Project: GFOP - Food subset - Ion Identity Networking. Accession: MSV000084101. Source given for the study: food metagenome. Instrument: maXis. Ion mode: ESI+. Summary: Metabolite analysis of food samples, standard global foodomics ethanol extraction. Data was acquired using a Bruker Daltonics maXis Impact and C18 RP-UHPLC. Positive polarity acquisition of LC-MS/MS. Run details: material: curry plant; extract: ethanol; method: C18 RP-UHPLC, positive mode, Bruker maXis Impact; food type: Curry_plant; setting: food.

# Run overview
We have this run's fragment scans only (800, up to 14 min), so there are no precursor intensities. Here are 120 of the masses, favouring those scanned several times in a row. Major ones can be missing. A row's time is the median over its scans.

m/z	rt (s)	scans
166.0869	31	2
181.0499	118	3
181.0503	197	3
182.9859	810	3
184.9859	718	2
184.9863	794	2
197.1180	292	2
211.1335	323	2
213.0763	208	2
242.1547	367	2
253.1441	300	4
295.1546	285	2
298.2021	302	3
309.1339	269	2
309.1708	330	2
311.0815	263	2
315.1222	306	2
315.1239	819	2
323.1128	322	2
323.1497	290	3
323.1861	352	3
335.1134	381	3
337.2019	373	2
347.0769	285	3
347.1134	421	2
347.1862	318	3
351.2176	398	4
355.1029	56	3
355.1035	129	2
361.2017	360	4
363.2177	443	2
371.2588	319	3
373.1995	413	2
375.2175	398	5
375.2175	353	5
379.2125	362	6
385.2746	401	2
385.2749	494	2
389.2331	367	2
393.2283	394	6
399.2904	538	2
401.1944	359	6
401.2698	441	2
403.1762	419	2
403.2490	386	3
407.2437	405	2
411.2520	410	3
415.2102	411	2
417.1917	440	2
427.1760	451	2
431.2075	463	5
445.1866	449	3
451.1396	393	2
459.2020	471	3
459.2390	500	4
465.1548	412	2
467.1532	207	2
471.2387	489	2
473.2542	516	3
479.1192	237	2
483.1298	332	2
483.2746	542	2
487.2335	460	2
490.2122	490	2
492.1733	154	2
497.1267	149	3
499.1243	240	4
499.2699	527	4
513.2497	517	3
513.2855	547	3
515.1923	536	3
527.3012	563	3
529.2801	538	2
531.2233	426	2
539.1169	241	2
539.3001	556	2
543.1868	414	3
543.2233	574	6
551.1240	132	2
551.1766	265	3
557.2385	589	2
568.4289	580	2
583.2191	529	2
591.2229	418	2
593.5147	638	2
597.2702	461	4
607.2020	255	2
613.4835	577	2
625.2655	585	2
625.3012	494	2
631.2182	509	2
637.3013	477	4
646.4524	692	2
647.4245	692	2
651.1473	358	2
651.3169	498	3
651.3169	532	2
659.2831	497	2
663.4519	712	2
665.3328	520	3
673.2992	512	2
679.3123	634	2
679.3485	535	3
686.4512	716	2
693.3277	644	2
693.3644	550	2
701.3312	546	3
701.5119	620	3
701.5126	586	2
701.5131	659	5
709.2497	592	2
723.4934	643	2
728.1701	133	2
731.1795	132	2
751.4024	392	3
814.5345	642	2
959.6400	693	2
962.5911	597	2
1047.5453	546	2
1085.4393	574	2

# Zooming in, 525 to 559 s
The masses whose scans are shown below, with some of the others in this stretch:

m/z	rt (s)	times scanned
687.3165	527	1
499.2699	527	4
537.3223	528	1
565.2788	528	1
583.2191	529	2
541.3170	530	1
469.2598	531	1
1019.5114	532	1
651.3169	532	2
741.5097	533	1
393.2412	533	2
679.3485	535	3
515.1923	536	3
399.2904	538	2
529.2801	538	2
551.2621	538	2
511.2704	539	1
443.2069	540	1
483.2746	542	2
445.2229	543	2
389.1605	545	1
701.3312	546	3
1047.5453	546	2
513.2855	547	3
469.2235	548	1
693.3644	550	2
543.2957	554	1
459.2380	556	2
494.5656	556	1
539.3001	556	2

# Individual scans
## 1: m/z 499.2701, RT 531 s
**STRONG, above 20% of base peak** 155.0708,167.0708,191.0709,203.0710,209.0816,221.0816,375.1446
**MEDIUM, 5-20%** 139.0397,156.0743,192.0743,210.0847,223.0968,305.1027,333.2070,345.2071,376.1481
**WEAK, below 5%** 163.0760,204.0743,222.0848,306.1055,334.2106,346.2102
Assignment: [M+H]+ of C29H38O7; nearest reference CCc1oc(=O)c(Cc2c(O)c(CC=C(C)CCC=C(C)C)c(O)c(C(=O)C(C)C)c2O)c(O)c1C, or a close isomer.
Annotated peaks:
- 139.0397 = C7H7O3+
- 191.0709 = C11H11O3+
- 209.0816 = C11H13O4+
- 221.0816 = C12H13O4+
- 223.0968 = C12H15O4+
- 305.1027 = C16H17O6+
- 333.2070 = C20H29O4+
- 345.2071 = C21H29O4+
- 375.1446 = C20H23O7+

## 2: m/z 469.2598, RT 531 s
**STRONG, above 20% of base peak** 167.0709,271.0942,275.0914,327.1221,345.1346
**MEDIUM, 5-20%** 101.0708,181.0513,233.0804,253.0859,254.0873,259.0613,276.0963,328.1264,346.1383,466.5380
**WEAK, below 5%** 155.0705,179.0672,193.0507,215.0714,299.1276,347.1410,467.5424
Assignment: Tentative composition C28H37O6+.
Annotated peaks:
- 215.0714 = C13H11O3+
- 233.0804 = C13H13O4+
- 253.0859 = C16H13O3+
- 259.0613 = C14H11O5+
- 275.0914 = C15H15O5+
- 299.1276 = C18H19O4+
- 327.1221 = C19H19O5+
- 345.1346 = C19H21O6+

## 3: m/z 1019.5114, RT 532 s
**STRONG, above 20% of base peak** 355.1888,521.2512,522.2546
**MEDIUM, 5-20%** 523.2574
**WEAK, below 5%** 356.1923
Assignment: Appears at about the same time as scan 1, and together they fit one molecule, C29H38O7, as [M+H]+ there and [2M+Na]+ here. So this ion is probably C58H76NaO14+.

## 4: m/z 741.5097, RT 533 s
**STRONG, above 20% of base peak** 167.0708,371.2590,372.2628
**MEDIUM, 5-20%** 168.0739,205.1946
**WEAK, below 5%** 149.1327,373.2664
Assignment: Tentative composition C48H69O6+.
Annotated peaks:
- 149.1327 = C11H17+
- 205.1946 = C15H25+
- 371.2590 = C24H35O3+

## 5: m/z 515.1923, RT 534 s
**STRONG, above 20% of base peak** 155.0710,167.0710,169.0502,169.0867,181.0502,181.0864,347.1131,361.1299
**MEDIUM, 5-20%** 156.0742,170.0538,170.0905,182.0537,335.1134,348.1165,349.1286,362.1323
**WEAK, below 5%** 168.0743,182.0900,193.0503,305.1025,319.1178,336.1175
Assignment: C27H31O10+; most likely C27H30O10 as [M+H]+. No structure assigned. Class: Organooxygen compounds.
Annotated peaks:
- 169.0502 = C8H9O4+
- 169.0867 = C9H13O3+
- 181.0502 = C9H9O4+
- 181.0864 = C10H13O3+
- 305.1025 = C16H17O6+
- 335.1134 = C17H19O7+
- 347.1131 = C18H19O7+
- 349.1286 = C18H21O7+
- 361.1299 = C19H21O7+
Structure candidates for C27H30O10 [M+H]+, most likely first:
- CCc1oc(=O)c(Cc2c(O)c(Cc3c(OC)c(C)c(CC)oc3=O)c(O)c(C(C)=O)c2O)c(O)c1C (in silico): 0.11
- something else: 0.89

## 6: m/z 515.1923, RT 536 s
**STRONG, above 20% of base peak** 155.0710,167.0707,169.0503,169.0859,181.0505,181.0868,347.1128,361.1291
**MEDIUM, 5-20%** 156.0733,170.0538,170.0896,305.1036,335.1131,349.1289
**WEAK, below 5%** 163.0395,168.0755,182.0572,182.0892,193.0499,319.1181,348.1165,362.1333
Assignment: C27H31O10+; most likely C27H30O10 as [M+H]+. No structure assigned. Class: Organooxygen compounds.
Annotated peaks:
- 169.0503 = C8H9O4+
- 169.0859 = C9H13O3+
- 181.0505 = C9H9O4+
- 181.0868 = C10H13O3+
- 305.1036 = C16H17O6+
- 335.1131 = C17H19O7+
- 347.1128 = C18H19O7+
- 349.1289 = C18H21O7+
- 361.1291 = C19H21O7+
Structure candidates for C27H30O10 [M+H]+, most likely first:
- CCc1oc(=O)c(Cc2c(O)c(Cc3c(OC)c(C)c(CC)oc3=O)c(O)c(C(C)=O)c2O)c(O)c1C (in silico): 0.11
- something else: 0.89

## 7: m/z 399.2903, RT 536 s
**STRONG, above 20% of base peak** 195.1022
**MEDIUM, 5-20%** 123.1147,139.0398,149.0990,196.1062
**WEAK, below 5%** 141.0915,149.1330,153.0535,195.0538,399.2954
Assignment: Tentative composition C26H39O3+.
Annotated peaks:
- 139.0398 = C7H7O3+
- 149.1330 = C11H17+
- 195.1022 = C11H15O3+

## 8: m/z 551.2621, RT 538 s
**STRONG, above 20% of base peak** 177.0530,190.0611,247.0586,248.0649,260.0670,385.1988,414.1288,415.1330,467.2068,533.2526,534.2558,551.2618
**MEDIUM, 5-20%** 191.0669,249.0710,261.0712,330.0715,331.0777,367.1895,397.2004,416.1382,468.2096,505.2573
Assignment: C30H40NaO8+; most likely C30H40O8 as [M+Na]+. No structure assigned.
Annotated peaks:
- 177.0530 = C8H10NaO3+
- 190.0611 = C9H11NaO3+•
- 247.0586 = C11H12NaO5+
- 248.0649 = C11H13NaO5+•
- 330.0715 = C15H15NaO7+•
- 331.0777 = C15H16NaO7+
- 385.1988 = C21H30NaO5+
- 414.1288 = C20H23NaO8+•
- 505.2573 = C29H38NaO6+
- 533.2526 = C30H38NaO7+
- 551.2618 = precursor

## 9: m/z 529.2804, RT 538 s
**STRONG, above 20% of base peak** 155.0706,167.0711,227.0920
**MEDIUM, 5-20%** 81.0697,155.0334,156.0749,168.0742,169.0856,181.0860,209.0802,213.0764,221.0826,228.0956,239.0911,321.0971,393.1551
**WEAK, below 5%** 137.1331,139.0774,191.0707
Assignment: Elutes with scan 8, and the two masses fit one molecule, C30H40O8, as [M+Na]+ there and [M+H]+ here. That would make the ion C30H41O8+.
Annotated peaks:
- 81.0697 = C6H9+
- 137.1331 = C10H17+
- 155.0334 = C7H7O4+
- 169.0856 = C9H13O3+
- 181.0860 = C10H13O3+
- 209.0802 = C11H13O4+
- 213.0764 = C10H13O5+
- 221.0826 = C12H13O4+
- 227.0920 = C11H15O5+
- 239.0911 = C12H15O5+
- 321.0971 = C16H17O7+
- 393.1551 = C20H25O8+

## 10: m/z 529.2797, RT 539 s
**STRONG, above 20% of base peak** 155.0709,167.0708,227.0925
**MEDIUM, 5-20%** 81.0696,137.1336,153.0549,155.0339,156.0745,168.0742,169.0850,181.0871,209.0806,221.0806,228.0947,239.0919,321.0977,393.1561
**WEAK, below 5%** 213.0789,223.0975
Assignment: Appears at about the same time as scan 8, and the two masses fit one molecule, C30H40O8, as [M+Na]+ there and [M+H]+ here. That would make the ion C30H41O8+.
Annotated peaks:
- 81.0696 = C6H9+
- 137.1336 = C10H17+
- 153.0549 = C8H9O3+
- 155.0339 = C7H7O4+
- 181.0871 = C10H13O3+
- 209.0806 = C11H13O4+
- 221.0806 = C12H13O4+
- 227.0925 = C11H15O5+
- 239.0919 = C12H15O5+
- 321.0977 = C16H17O7+
- 393.1561 = C20H25O8+

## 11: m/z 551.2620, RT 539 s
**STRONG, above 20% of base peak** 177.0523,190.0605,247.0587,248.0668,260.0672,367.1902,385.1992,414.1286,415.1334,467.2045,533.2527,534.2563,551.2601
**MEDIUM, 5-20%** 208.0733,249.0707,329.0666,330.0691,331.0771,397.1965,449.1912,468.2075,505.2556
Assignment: C30H40NaO8+; most likely C30H40O8 as [M+Na]+. No structure assigned.
Annotated peaks:
- 177.0523 = C8H10NaO3+
- 190.0605 = C9H11NaO3+•
- 208.0733 = C11H12O4+•
- 247.0587 = C11H12NaO5+
- 248.0668 = C11H13NaO5+•
- 329.0666 = C17H13O7+
- 385.1992 = C21H30NaO5+
- 414.1286 = C20H23NaO8+•
- 467.2045 = C25H32NaO7+
- 505.2556 = C29H38NaO6+
- 533.2527 = C30H38NaO7+
- 551.2601 = precursor

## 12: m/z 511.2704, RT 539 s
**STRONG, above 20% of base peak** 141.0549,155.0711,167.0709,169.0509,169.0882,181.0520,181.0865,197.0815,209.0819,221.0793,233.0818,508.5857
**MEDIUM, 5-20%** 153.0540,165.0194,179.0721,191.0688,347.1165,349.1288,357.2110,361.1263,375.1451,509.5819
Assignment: C30H39O7+; most likely C30H38O7 as [M+H]+. No structure assigned.
Annotated peaks:
- 141.0549 = C7H9O3+
- 153.0540 = C8H9O3+
- 165.0194 = C8H5O4+
- 169.0509 = C8H9O4+
- 181.0865 = C10H13O3+
- 197.0815 = C10H13O4+
- 209.0819 = C11H13O4+
- 233.0818 = C13H13O4+
- 349.1288 = C18H21O7+
- 375.1451 = C20H23O7+

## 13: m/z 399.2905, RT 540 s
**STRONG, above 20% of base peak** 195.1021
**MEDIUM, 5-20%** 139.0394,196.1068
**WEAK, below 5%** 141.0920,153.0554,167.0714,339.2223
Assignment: Tentative composition C26H39O3+.
Annotated peaks:
- 139.0394 = C7H7O3+
- 141.0920 = C8H13O2+
- 195.1021 = C11H15O3+

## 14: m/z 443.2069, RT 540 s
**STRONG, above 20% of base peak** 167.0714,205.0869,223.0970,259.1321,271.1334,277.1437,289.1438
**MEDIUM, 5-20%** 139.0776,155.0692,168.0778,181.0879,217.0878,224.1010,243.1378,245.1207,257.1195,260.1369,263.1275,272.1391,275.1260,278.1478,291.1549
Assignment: C25H31O7+; most likely C25H30O7 as [M+H]+. No structure assigned.
Annotated peaks:
- 168.0778 = C9H12O3+•
- 205.0869 = C12H13O3+
- 223.0970 = C12H15O4+
- 243.1378 = C16H19O2+
- 259.1321 = C16H19O3+
- 263.1275 = C15H19O4+
- 271.1334 = C17H19O3+
- 277.1437 = C16H21O4+
- 289.1438 = C17H21O4+
Structure candidates for C25H30O7 [M+H]+, most likely first:
- C=C(C)C1Cc2c(O)c(Cc3c(O)c(C)c(CC)oc3=O)c(O)c(C(=O)C(C)CC)c2O1: 0.31
- CCc1oc(=O)c(Cc2c(O)c3c(c(C(=O)C(C)CC)c2O)OC(C)(C)C=C3)c(O)c1C: 0.24
- C=C(C)C1Cc2c(O)c(C(=O)C(C)CC)c(O)c(Cc3c(O)c(C)c(CC)oc3=O)c2O1: 0.09
- CCc1oc(=O)c(Cc2c(O)c(C(=O)C(C)CC)c(O)c3c2OC(C)(C)C=C3)c(O)c1C: 0.04
- something else: 0.32

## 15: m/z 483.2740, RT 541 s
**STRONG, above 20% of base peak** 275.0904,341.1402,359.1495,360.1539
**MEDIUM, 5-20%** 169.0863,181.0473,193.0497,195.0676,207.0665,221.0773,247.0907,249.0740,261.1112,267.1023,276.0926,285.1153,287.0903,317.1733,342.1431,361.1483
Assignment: Tentative composition C29H39O6+.
Annotated peaks:
- 169.0863 = C9H13O3+
- 193.0497 = C10H9O4+
- 207.0665 = C11H11O4+
- 261.1112 = C15H17O4+
- 267.1023 = C17H15O3+
- 275.0904 = C15H15O5+
- 287.0903 = C16H15O5+
- 341.1402 = C20H21O5+
- 359.1495 = C20H23O6+

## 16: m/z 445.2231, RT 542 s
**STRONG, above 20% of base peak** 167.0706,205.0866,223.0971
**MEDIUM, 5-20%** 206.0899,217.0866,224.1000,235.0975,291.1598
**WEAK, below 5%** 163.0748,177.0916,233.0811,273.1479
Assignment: C25H33O7+; most likely C25H32O7 as [M+H]+. No structure assigned.
Annotated peaks:
- 163.0748 = C10H11O2+
- 205.0866 = C12H13O3+
- 217.0866 = C13H13O3+
- 223.0971 = C12H15O4+
- 235.0975 = C13H15O4+
- 291.1598 = C17H23O4+

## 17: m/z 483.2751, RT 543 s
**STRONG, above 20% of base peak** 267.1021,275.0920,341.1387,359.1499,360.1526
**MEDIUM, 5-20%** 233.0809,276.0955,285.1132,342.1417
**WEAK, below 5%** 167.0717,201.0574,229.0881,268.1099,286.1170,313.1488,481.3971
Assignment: Tentative composition C29H39O6+.
Annotated peaks:
- 233.0809 = C13H13O4+
- 267.1021 = C17H15O3+
- 275.0920 = C15H15O5+
- 285.1132 = C17H17O4+
- 341.1387 = C20H21O5+
- 359.1499 = C20H23O6+

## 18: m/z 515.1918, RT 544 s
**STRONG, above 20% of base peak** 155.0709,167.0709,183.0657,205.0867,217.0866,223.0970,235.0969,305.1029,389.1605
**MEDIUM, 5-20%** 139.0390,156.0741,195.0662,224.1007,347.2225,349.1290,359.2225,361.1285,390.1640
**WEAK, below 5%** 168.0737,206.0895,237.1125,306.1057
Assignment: Tentative composition C27H31O10+.
Annotated peaks:
- 139.0390 = C7H7O3+
- 183.0657 = C9H11O4+
- 195.0662 = C10H11O4+
- 205.0867 = C12H13O3+
- 217.0866 = C13H13O3+
- 223.0970 = C12H15O4+
- 235.0969 = C13H15O4+
- 237.1125 = C13H17O4+
- 305.1029 = C16H17O6+
- 349.1290 = C18H21O7+
- 361.1285 = C19H21O7+
- 389.1605 = C21H25O7+

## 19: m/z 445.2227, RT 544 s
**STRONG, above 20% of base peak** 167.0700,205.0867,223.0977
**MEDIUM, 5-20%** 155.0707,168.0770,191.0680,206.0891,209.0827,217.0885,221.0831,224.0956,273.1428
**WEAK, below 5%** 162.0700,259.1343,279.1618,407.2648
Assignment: C25H33O7+; most likely C25H32O7 as [M+H]+. No structure assigned.
Annotated peaks:
- 205.0867 = C12H13O3+
- 223.0977 = C12H15O4+
- 259.1343 = C16H19O3+

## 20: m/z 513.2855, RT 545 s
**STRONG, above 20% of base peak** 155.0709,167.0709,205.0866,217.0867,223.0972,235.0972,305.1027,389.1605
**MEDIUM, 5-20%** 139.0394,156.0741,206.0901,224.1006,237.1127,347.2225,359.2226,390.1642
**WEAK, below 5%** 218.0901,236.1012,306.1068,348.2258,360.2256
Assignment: [M+H]+ of C30H40O7; best candidate, uncertain: CCc1oc(=O)c(Cc2c(O)c(CC=C(C)CCC=C(C)C)c(O)c(C(=O)C(C)CC)c2O)c(O)c1C.
Annotated peaks:
- 139.0394 = C7H7O3+
- 205.0866 = C12H13O3+
- 217.0867 = C13H13O3+
- 223.0972 = C12H15O4+
- 235.0972 = C13H15O4+
- 237.1127 = C13H17O4+
- 305.1027 = C16H17O6+
- 347.2225 = C21H31O4+
- 359.2226 = C22H31O4+
- 389.1605 = C21H25O7+
Structure candidates for C30H40O7 [M+H]+, most likely first:
- CCc1oc(=O)c(Cc2c(O)c(CC=C(C)CCC=C(C)C)c(O)c(C(=O)C(C)CC)c2O)c(O)c1C: 0.58
- something else: 0.42

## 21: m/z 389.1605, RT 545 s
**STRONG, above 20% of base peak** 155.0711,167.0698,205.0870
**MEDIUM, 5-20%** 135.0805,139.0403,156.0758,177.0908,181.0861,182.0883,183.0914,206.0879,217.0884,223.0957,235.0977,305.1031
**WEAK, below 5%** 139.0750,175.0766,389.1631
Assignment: C21H25O7+; most likely C21H24O7 as [M+H]+. No structure assigned.
Annotated peaks:
- 135.0805 = C9H11O+
- 139.0750 = C8H11O2+
- 177.0908 = C11H13O2+
- 181.0861 = C10H13O3+
- 205.0870 = C12H13O3+
- 223.0957 = C12H15O4+
- 235.0977 = C13H15O4+
- 305.1031 = C16H17O6+
- 389.1631 = precursor

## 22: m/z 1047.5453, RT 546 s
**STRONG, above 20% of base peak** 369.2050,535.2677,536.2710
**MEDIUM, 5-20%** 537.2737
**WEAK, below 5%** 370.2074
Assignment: Elutes with scan 20, and the two masses fit one molecule, C30H40O7, as [M+H]+ there and [2M+Na]+ here. That would make the ion C60H80NaO14+.

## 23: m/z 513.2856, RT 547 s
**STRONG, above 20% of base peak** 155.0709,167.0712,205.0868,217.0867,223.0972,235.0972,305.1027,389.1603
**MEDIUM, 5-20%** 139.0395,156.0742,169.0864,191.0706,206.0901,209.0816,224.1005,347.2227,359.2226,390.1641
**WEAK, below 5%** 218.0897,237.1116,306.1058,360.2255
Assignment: The ion is C30H41O7+.
Annotated peaks:
- 139.0395 = C7H7O3+
- 169.0864 = C9H13O3+
- 191.0706 = C11H11O3+
- 205.0868 = C12H13O3+
- 209.0816 = C11H13O4+
- 217.0867 = C13H13O3+
- 223.0972 = C12H15O4+
- 235.0972 = C13H15O4+
- 237.1116 = C13H17O4+
- 305.1027 = C16H17O6+
- 347.2227 = C21H31O4+
- 359.2226 = C22H31O4+
- 389.1603 = C21H25O7+

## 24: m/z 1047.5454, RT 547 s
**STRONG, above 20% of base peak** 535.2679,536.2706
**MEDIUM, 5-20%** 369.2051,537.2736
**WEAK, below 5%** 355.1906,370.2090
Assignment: Comes out with scan 20, and together they fit one molecule, C30H40O7, as [M+H]+ there and [2M+Na]+ here. So this ion is probably C60H80NaO14+.

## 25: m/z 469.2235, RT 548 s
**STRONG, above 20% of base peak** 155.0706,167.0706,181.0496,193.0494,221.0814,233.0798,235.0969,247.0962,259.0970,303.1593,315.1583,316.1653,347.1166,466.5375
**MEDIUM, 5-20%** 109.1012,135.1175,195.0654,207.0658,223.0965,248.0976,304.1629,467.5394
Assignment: C27H33O7+; most likely C27H32O7 as [M+H]+. No structure assigned.
Annotated peaks:
- 109.1012 = C8H13+
- 135.1175 = C10H15+
- 181.0496 = C9H9O4+
- 193.0494 = C10H9O4+
- 195.0654 = C10H11O4+
- 207.0658 = C11H11O4+
- 221.0814 = C12H13O4+
- 223.0965 = C12H15O4+
- 235.0969 = C13H15O4+
- 247.0962 = C14H15O4+
- 259.0970 = C15H15O4+
- 303.1593 = C18H23O4+
- 315.1583 = C19H23O4+
Structure candidates for C27H32O7 [M+H]+, most likely first:
- C=C(CCC=C(C)C)C1Cc2c(O)c(C(C)=O)c(O)c(Cc3c(O)c(C)c(CC)oc3=O)c2O1: 0.21
- something else: 0.79

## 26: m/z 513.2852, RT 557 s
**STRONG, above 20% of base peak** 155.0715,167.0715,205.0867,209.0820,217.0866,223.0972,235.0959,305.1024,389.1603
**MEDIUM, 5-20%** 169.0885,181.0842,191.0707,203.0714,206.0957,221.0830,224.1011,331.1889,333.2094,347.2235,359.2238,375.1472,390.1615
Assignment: [M+H]+ of C30H40O7; best candidate, uncertain: CCc1oc(=O)c(Cc2c(O)c(CC=C(C)CCC=C(C)C)c(O)c(C(=O)C(C)CC)c2O)c(O)c1C.
Annotated peaks:
- 191.0707 = C11H11O3+
- 203.0714 = C12H11O3+
- 205.0867 = C12H13O3+
- 209.0820 = C11H13O4+
- 217.0866 = C13H13O3+
- 223.0972 = C12H15O4+
- 235.0959 = C13H15O4+
- 305.1024 = C16H17O6+
- 347.2235 = C21H31O4+
- 359.2238 = C22H31O4+
- 389.1603 = C21H25O7+
Structure candidates for C30H40O7 [M+H]+, most likely first:
- CCc1oc(=O)c(Cc2c(O)c(CC=C(C)CCC=C(C)C)c(O)c(C(=O)C(C)CC)c2O)c(O)c1C: 0.57
- something else: 0.43

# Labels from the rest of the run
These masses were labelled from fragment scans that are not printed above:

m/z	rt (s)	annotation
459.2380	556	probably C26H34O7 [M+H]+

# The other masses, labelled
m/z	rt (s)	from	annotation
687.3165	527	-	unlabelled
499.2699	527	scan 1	tentatively CCc1oc(=O)c(Cc2c(O)c(CC=C(C)CCC=C(C)C)c(O)c(C(=O)C(C)C)c2O)c(O)c1C or an isomer, C29H38O7 [M+H]+
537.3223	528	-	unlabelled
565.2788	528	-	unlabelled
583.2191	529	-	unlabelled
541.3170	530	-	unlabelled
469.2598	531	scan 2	tentatively C28H37O6+
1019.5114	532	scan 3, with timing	probably [2M+Na]+ of the molecule that gives 499.2699 (C29H38O7)
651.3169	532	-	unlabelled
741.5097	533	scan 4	tentatively C48H69O6+
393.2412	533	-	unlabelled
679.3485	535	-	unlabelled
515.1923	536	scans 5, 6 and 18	probably C27H30O10 [M+H]+
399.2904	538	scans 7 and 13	tentatively C26H39O3+
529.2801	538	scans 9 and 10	probably C30H40O8 [M+H]+
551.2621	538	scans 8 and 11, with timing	probably [M+Na]+ of the molecule that gives 529.2801 (C30H40O8)
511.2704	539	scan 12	probably C30H38O7 [M+H]+
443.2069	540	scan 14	probably C25H30O7 [M+H]+
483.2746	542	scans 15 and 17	tentatively C29H39O6+
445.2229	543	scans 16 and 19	probably C25H32O7 [M+H]+
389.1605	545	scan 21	probably C21H24O7 [M+H]+
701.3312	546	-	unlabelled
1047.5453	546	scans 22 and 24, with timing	probably [2M+Na]+ of the molecule that gives 513.2855 (C30H40O7)
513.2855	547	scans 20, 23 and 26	tentatively CCc1oc(=O)c(Cc2c(O)c(CC=C(C)CCC=C(C)C)c(O)c(C(=O)C(C)CC)c2O)c(O)c1C, C30H40O7 [M+H]+
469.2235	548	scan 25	probably C27H32O7 [M+H]+
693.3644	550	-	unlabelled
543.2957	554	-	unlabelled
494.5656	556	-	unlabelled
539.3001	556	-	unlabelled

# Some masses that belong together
- At 527 s, 2 masses probably come from one molecule, tentatively CCc1oc(=O)c(Cc2c(O)c(CC=C(C)CCC=C(C)C)c(O)c(C(=O)C(C)C)c2O)c(O)c1C or an isomer (C29H38O7): 499.2699 [M+H]+ and 1019.5114 [2M+Na]+.
- At 538 s, 2 masses probably come from one molecule, C30H40O8: 529.2801 [M+H]+ and 551.2621 [M+Na]+.
- At 547 s, 2 masses probably come from one molecule, tentatively CCc1oc(=O)c(Cc2c(O)c(CC=C(C)CCC=C(C)C)c(O)c(C(=O)C(C)CC)c2O)c(O)c1C (C30H40O7): 513.2855 [M+H]+ and 1047.5453 [2M+Na]+.